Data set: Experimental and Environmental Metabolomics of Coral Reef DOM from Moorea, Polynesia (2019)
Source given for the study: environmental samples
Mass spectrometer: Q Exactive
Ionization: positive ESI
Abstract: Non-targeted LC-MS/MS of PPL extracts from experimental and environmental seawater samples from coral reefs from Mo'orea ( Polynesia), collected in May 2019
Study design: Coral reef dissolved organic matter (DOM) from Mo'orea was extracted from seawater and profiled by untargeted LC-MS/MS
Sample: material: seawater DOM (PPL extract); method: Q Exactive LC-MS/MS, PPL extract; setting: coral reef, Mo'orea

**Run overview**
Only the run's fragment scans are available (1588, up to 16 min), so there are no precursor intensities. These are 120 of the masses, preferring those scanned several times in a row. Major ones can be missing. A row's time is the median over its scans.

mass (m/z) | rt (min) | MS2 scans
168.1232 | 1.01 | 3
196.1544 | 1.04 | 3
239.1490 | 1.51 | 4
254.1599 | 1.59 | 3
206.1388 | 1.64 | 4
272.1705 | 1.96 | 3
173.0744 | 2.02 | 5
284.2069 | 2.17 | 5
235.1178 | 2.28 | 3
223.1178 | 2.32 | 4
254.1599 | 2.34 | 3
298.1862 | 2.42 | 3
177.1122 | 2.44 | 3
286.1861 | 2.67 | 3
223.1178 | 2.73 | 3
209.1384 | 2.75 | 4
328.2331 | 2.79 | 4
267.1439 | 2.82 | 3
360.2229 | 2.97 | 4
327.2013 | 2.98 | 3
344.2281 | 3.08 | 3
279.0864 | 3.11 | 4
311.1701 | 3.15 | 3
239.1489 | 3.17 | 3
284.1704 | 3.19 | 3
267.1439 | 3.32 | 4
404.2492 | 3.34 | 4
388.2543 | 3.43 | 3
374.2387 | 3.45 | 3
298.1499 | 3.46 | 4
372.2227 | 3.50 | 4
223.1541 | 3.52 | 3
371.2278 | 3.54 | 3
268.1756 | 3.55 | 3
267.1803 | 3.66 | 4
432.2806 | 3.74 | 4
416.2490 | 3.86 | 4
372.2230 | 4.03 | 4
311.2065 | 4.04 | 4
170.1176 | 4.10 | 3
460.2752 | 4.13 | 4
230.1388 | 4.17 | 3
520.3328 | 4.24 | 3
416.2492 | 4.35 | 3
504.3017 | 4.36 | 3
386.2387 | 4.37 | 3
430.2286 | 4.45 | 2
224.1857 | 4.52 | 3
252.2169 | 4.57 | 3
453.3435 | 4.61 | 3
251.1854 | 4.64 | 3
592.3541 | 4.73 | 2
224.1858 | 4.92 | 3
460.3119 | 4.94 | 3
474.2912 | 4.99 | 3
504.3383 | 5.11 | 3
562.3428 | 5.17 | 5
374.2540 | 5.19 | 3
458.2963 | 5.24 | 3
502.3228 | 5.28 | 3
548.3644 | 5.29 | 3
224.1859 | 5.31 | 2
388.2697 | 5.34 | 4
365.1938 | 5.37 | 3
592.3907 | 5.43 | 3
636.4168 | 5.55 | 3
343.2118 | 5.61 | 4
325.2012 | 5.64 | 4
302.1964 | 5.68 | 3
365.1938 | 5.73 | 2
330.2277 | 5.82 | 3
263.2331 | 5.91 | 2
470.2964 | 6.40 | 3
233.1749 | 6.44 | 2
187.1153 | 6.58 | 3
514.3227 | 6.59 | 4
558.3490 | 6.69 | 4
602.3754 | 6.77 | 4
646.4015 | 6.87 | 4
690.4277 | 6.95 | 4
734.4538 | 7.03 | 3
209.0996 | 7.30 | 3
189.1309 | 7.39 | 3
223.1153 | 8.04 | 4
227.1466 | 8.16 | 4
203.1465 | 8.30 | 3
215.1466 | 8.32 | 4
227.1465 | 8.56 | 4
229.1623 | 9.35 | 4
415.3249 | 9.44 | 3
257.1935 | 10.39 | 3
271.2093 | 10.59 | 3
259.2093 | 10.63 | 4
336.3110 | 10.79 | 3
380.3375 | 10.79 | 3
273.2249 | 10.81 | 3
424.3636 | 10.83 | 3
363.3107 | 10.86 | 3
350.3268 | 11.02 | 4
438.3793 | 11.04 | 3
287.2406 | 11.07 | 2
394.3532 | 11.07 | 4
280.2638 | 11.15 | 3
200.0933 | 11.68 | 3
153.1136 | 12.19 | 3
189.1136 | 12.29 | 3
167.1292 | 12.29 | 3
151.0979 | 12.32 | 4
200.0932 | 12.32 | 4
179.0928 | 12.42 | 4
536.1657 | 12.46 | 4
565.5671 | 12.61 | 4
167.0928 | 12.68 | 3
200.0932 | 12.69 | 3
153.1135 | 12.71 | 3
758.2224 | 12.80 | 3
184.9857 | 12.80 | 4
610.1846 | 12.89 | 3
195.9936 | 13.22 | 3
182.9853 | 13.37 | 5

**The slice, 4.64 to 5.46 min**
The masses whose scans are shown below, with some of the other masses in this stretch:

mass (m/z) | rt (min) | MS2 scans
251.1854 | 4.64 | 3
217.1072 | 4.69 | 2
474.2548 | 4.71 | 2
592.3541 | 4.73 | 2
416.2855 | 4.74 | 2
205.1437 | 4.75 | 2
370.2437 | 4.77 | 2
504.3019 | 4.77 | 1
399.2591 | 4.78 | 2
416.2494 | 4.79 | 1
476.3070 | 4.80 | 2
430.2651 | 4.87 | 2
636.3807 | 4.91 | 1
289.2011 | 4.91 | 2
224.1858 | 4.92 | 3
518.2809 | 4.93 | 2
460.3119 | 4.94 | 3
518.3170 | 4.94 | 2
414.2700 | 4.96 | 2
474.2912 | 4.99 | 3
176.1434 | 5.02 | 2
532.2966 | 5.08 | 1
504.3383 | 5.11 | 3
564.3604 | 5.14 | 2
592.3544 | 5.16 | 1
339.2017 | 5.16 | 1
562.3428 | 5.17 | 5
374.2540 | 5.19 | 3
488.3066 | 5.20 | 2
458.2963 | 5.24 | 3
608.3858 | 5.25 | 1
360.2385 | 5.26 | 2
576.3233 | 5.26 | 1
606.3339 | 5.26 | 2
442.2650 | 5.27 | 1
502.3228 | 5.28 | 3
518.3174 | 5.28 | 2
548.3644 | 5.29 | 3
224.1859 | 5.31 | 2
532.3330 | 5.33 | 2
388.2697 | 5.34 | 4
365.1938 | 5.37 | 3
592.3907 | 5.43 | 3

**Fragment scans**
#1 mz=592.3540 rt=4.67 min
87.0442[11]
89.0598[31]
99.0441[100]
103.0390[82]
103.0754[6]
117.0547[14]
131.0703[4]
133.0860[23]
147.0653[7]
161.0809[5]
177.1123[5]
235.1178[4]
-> Likely formula C25H50O14 ([M+NH4]+, ion C25H54NO14+). Likely class: Carboxylic acids and derivatives.
Candidates for C25H50O14 [M+NH4]+, with the chance of each:
O=C(O)CCOCCOCCOCCOCCOCCOCCOCCOCCOCCOCCOCCO 0.09
COC(=O)COCCOCCOCCOCCOCCOCCOCCOCCOCCOCCOCCO 0.04
O=C(CCOCCOCCOCCOCCOCCOCCO)OCCOCCOCCOCCOCCO (in silico) 0.03
something else 0.84

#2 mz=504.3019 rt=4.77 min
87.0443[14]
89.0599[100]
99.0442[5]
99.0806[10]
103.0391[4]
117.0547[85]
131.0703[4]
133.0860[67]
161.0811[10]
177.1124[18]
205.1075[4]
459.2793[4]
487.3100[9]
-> Likely formula C21H42O12 ([M+NH4]+, ion C21H46NO12+). Likely class: Carboxylic acids and derivatives.
Candidates for C21H42O12 [M+NH4]+, with the chance of each:
O=C(O)CCOCCOCCOCCOCCOCCOCCOCCOCCOCCO 0.14
COC(=O)COCCOCCOCCOCCOCCOCCOCCOCCOCCO 0.07
something else 0.79

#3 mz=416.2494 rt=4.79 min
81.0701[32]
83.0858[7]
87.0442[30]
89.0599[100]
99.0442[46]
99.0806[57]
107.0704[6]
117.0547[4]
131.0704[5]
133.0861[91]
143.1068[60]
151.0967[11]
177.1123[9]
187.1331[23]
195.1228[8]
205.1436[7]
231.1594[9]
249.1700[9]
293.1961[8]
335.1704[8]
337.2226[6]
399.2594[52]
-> Likely formula C17H34O10 ([M+NH4]+, ion C17H38NO10+).
Candidates for C17H34O10 [M+NH4]+, with the chance of each:
O=C(O)CCOCCOCCOCCOCCOCCOCCOCCO 0.45
something else 0.55

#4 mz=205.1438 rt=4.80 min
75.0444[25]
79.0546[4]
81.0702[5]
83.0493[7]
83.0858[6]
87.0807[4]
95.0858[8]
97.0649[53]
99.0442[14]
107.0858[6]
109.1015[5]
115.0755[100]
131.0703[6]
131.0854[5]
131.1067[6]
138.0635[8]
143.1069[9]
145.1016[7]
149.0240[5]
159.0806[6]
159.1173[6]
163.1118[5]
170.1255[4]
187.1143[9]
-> Fragments: 115.0755 C6H11O2+, 97.0649 C6H9O+, 75.0444 C3H7O2+. Likely formula C10H20O4 ([M+H]+, ion C10H21O4+).

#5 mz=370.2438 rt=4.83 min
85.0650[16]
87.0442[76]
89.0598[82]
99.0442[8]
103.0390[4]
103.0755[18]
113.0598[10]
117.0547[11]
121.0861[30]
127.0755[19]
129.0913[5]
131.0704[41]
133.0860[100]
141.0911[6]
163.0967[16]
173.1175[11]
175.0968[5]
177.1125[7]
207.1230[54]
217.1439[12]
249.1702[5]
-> Likely formula C16H32O8 ([M+NH4]+, ion C16H36NO8+).

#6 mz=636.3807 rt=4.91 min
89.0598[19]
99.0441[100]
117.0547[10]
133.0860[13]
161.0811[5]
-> Fragments: 161.0811 C7H13O4+, 117.0547 C5H9O3+, 99.0441 C5H7O2+, 89.0598 C4H9O2+. Likely formula C27H54O15 ([M+NH4]+, ion C27H58NO15+). Likely class: Carboxylic acids and derivatives.

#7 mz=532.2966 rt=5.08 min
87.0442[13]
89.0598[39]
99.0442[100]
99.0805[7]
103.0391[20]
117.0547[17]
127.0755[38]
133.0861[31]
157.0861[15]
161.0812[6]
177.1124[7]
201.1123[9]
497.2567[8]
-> Fragment formulas: 99.0442 C5H7O2+, 89.0598 C4H9O2+. Likely formula C22H42O13 ([M+NH4]+, ion C22H46NO13+). Likely class: Carboxylic acids and derivatives.
Candidates for C22H42O13 [M+NH4]+, with the chance of each:
O=C(O)CCOCCOCCOCCOCCOCCOCCOCCOCCOCCC(=O)O 0.38
something else 0.62

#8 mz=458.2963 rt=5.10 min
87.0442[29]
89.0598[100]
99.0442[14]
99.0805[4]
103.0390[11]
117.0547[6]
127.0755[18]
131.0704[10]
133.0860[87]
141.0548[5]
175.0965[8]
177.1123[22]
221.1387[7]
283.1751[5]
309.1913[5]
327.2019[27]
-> Fragments: 327.2019 C14H31O8+, 89.0598 C4H9O2+, 87.0442 C4H7O2+. Likely formula C20H40O10 ([M+NH4]+, ion C20H44NO10+).

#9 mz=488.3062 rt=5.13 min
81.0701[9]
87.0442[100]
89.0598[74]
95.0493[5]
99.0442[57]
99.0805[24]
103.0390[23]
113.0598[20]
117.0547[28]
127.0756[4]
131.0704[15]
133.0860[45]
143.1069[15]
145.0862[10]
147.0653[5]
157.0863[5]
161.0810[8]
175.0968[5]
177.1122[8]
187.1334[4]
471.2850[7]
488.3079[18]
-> Likely formula C21H42O11 ([M+NH4]+, ion C21H46NO11+).
Candidates, with the chance of each:
OCCOCCOCCOCCOCCOCCOCCOCCOCCOCC1CO1 as [M+NH4]+ 0.11
COCCOCCOCCOCCOCCOCCOCCOCCOCCC(=O)OC as [M+NH4]+ 0.09
NCOCCOCCOCCOCCOCCOCCOCCOCCOCCOCCO as [M+H]+ 0.05
something else 0.75

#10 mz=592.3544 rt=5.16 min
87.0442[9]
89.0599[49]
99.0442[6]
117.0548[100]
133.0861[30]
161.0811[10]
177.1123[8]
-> Likely COC(=O)COCCOCCOCCOCCOCCOCCOCCOCCOCCOCCOCCO (C25H50O14, [M+NH4]+). Likely class: Carboxylic acids and derivatives.
Candidates for C25H50O14 [M+NH4]+, with the chance of each:
COC(=O)COCCOCCOCCOCCOCCOCCOCCOCCOCCOCCOCCO 0.74
something else 0.26

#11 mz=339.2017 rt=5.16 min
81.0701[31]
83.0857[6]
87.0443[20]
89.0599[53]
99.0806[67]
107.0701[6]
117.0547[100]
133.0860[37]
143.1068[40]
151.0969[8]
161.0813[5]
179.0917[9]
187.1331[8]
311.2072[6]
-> Likely formula C15H30O8 ([M+H]+, ion C15H31O8+).

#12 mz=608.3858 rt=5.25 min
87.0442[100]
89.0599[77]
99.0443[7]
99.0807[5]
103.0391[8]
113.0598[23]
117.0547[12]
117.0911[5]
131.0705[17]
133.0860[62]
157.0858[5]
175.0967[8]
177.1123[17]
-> Likely HO-PEG13-OH, OCCOCCOCCOCCOCCOCCOCCOCCOCCOCCOCCOCCOCCO (C26H54O14, [M+NH4]+). Likely class: Organooxygen compounds.
Candidates for C26H54O14 [M+NH4]+, with the chance of each:
HO-PEG13-OH, OCCOCCOCCOCCOCCOCCOCCOCCOCCOCCOCCOCCOCCO 0.78
something else 0.22

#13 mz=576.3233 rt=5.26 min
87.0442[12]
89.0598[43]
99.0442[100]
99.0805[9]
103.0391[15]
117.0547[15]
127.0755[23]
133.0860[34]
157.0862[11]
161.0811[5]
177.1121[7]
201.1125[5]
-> Likely formula C24H46O14 ([M+NH4]+, ion C24H50NO14+).

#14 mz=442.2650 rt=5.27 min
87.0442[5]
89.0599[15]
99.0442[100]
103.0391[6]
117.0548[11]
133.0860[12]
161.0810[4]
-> Assigned ions: 161.0810 C7H13O4+, 117.0548 C5H9O3+, 103.0391 C4H7O3+, 99.0442 C5H7O2+, 89.0599 C4H9O2+, 87.0442 C4H7O2+. Likely formula C19H36O10 ([M+NH4]+, ion C19H40NO10+).
Candidates for C19H36O10 [M+NH4]+, with the chance of each:
C=CC(=O)OCCOCCOCCOCCOCCOCCOCCOCCO 0.22
something else 0.78

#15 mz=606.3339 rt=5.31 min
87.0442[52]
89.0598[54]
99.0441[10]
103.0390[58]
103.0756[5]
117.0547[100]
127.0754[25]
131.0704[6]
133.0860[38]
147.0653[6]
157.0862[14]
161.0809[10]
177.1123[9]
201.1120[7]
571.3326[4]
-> Peaks explained: 117.0547 C5H9O3+, 103.0390 C4H7O3+. Tentatively COC(=O)COCCOCCOCCOCCOCCOCCOCCOCCOCCOCCOCC(=O)O (C25H48O15, [M+NH4]+). Likely class: Carboxylic acids and derivatives.
Candidates for C25H48O15 [M+NH4]+, with the chance of each:
COC(=O)COCCOCCOCCOCCOCCOCCOCCOCCOCCOCCOCC(=O)O 0.69
something else 0.31

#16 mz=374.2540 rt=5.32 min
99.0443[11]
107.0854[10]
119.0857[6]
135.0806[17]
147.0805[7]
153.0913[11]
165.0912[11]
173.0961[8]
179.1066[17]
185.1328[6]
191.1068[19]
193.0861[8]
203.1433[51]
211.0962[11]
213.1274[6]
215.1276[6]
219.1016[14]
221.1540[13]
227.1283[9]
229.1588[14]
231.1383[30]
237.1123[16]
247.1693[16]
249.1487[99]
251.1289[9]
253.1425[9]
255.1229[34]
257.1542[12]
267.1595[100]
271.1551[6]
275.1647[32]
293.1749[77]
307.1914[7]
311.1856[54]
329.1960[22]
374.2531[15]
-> Likely calcium adduct ion: CaC14H39N4O3Na+.

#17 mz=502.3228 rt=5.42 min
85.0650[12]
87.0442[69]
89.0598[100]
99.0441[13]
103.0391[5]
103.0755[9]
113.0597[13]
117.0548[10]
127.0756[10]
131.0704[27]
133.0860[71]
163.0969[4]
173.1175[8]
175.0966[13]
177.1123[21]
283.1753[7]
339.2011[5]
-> Ion formula C22H48NO11+; adduct and structure open.
Candidates, with the chance of each:
NCCOCCOCCOCCOCCOCCOCCOCCOCCOCCOCCO as [M+H]+ 0.14
C=COCCOCCOCCOCCOCCOCCOCCOCCOCCOCCO as [M+NH4]+ 0.14
1,4,7,10,13,16,19,22,25,28,31-undecaoxacyclotritriacontane, C1COCCOCCOCCOCCOCCOCCOCCOCCOCCOCCO1 as [M+NH4]+ 0.06
CC(C)(C)OC(=O)COCCOCCOCCOCCOCCOCCOCCOCCO as [M+NH4]+ 0.03
something else 0.63

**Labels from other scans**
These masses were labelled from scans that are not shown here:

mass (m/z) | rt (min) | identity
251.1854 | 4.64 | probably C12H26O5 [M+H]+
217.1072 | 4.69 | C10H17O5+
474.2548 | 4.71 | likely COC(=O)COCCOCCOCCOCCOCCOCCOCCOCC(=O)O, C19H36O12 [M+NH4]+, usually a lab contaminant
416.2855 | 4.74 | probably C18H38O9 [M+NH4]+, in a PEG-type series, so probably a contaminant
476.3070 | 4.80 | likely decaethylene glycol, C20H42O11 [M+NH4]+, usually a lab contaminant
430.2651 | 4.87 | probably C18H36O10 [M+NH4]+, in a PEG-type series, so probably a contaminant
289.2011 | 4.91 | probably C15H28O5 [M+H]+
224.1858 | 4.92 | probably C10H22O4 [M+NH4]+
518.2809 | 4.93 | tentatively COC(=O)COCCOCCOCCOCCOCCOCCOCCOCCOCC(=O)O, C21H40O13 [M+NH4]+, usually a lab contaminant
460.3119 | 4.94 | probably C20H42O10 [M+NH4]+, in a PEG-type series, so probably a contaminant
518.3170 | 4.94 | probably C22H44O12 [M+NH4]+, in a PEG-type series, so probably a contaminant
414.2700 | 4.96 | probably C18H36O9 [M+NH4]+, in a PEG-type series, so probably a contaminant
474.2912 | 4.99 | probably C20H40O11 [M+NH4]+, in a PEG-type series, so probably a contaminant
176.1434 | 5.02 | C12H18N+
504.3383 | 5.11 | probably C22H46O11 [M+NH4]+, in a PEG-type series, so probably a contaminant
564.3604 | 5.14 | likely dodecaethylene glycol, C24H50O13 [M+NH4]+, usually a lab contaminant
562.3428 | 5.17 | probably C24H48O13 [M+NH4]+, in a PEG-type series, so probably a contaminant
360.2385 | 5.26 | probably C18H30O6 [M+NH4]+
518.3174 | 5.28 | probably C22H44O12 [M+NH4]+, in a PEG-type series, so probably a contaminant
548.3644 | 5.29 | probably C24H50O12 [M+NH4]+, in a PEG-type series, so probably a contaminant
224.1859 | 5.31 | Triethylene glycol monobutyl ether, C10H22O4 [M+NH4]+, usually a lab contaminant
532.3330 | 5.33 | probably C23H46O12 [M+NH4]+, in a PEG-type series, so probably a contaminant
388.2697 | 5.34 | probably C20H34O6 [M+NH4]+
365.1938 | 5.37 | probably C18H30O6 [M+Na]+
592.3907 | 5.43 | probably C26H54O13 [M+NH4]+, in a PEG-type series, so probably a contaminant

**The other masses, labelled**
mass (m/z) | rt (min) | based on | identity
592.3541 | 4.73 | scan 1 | probably C25H50O14 [M+NH4]+, in a PEG-type series, so probably a contaminant
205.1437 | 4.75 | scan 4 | probably C10H20O4 [M+H]+
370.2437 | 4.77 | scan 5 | probably C16H32O8 [M+NH4]+, in a PEG-type series, so probably a contaminant
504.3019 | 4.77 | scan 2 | probably C21H42O12 [M+NH4]+, in a PEG-type series, so probably a contaminant
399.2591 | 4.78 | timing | probably [M+H]+ of the molecule that gives 416.2855 (C18H38O9), in a PEG-type series, so probably a contaminant
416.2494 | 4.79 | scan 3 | probably C17H34O10 [M+NH4]+, in a PEG-type series, so probably a contaminant
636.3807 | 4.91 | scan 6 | probably C27H54O15 [M+NH4]+, in a PEG-type series, so probably a contaminant
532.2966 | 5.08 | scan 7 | probably C22H42O13 [M+NH4]+, in a PEG-type series, so probably a contaminant
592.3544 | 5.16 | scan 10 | likely COC(=O)COCCOCCOCCOCCOCCOCCOCCOCCOCCOCCOCCO, C25H50O14 [M+NH4]+, usually a lab contaminant
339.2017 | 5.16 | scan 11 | probably C15H30O8 [M+H]+
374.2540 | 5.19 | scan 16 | probably a calcium adduct ion
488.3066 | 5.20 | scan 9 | probably C21H42O11 [M+NH4]+, in a PEG-type series, so probably a contaminant
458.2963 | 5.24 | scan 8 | probably C20H40O10 [M+NH4]+, in a PEG-type series, so probably a contaminant
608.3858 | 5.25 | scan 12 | likely HO-PEG13-OH, C26H54O14 [M+NH4]+, usually a lab contaminant
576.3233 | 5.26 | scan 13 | probably C24H46O14 [M+NH4]+, in a PEG-type series, so probably a contaminant
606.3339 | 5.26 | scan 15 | tentatively COC(=O)COCCOCCOCCOCCOCCOCCOCCOCCOCCOCCOCC(=O)O, C25H48O15 [M+NH4]+, usually a lab contaminant
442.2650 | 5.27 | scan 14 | probably C19H36O10 [M+NH4]+
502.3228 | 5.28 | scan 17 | C22H48NO11+, in a PEG-type series, so probably a contaminant

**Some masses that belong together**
- At 4.74 min, 2 masses probably come from one molecule, C18H38O9, in a PEG-type series, so probably a contaminant: 416.2855 [M+NH4]+ and 399.2591 [M+H]+.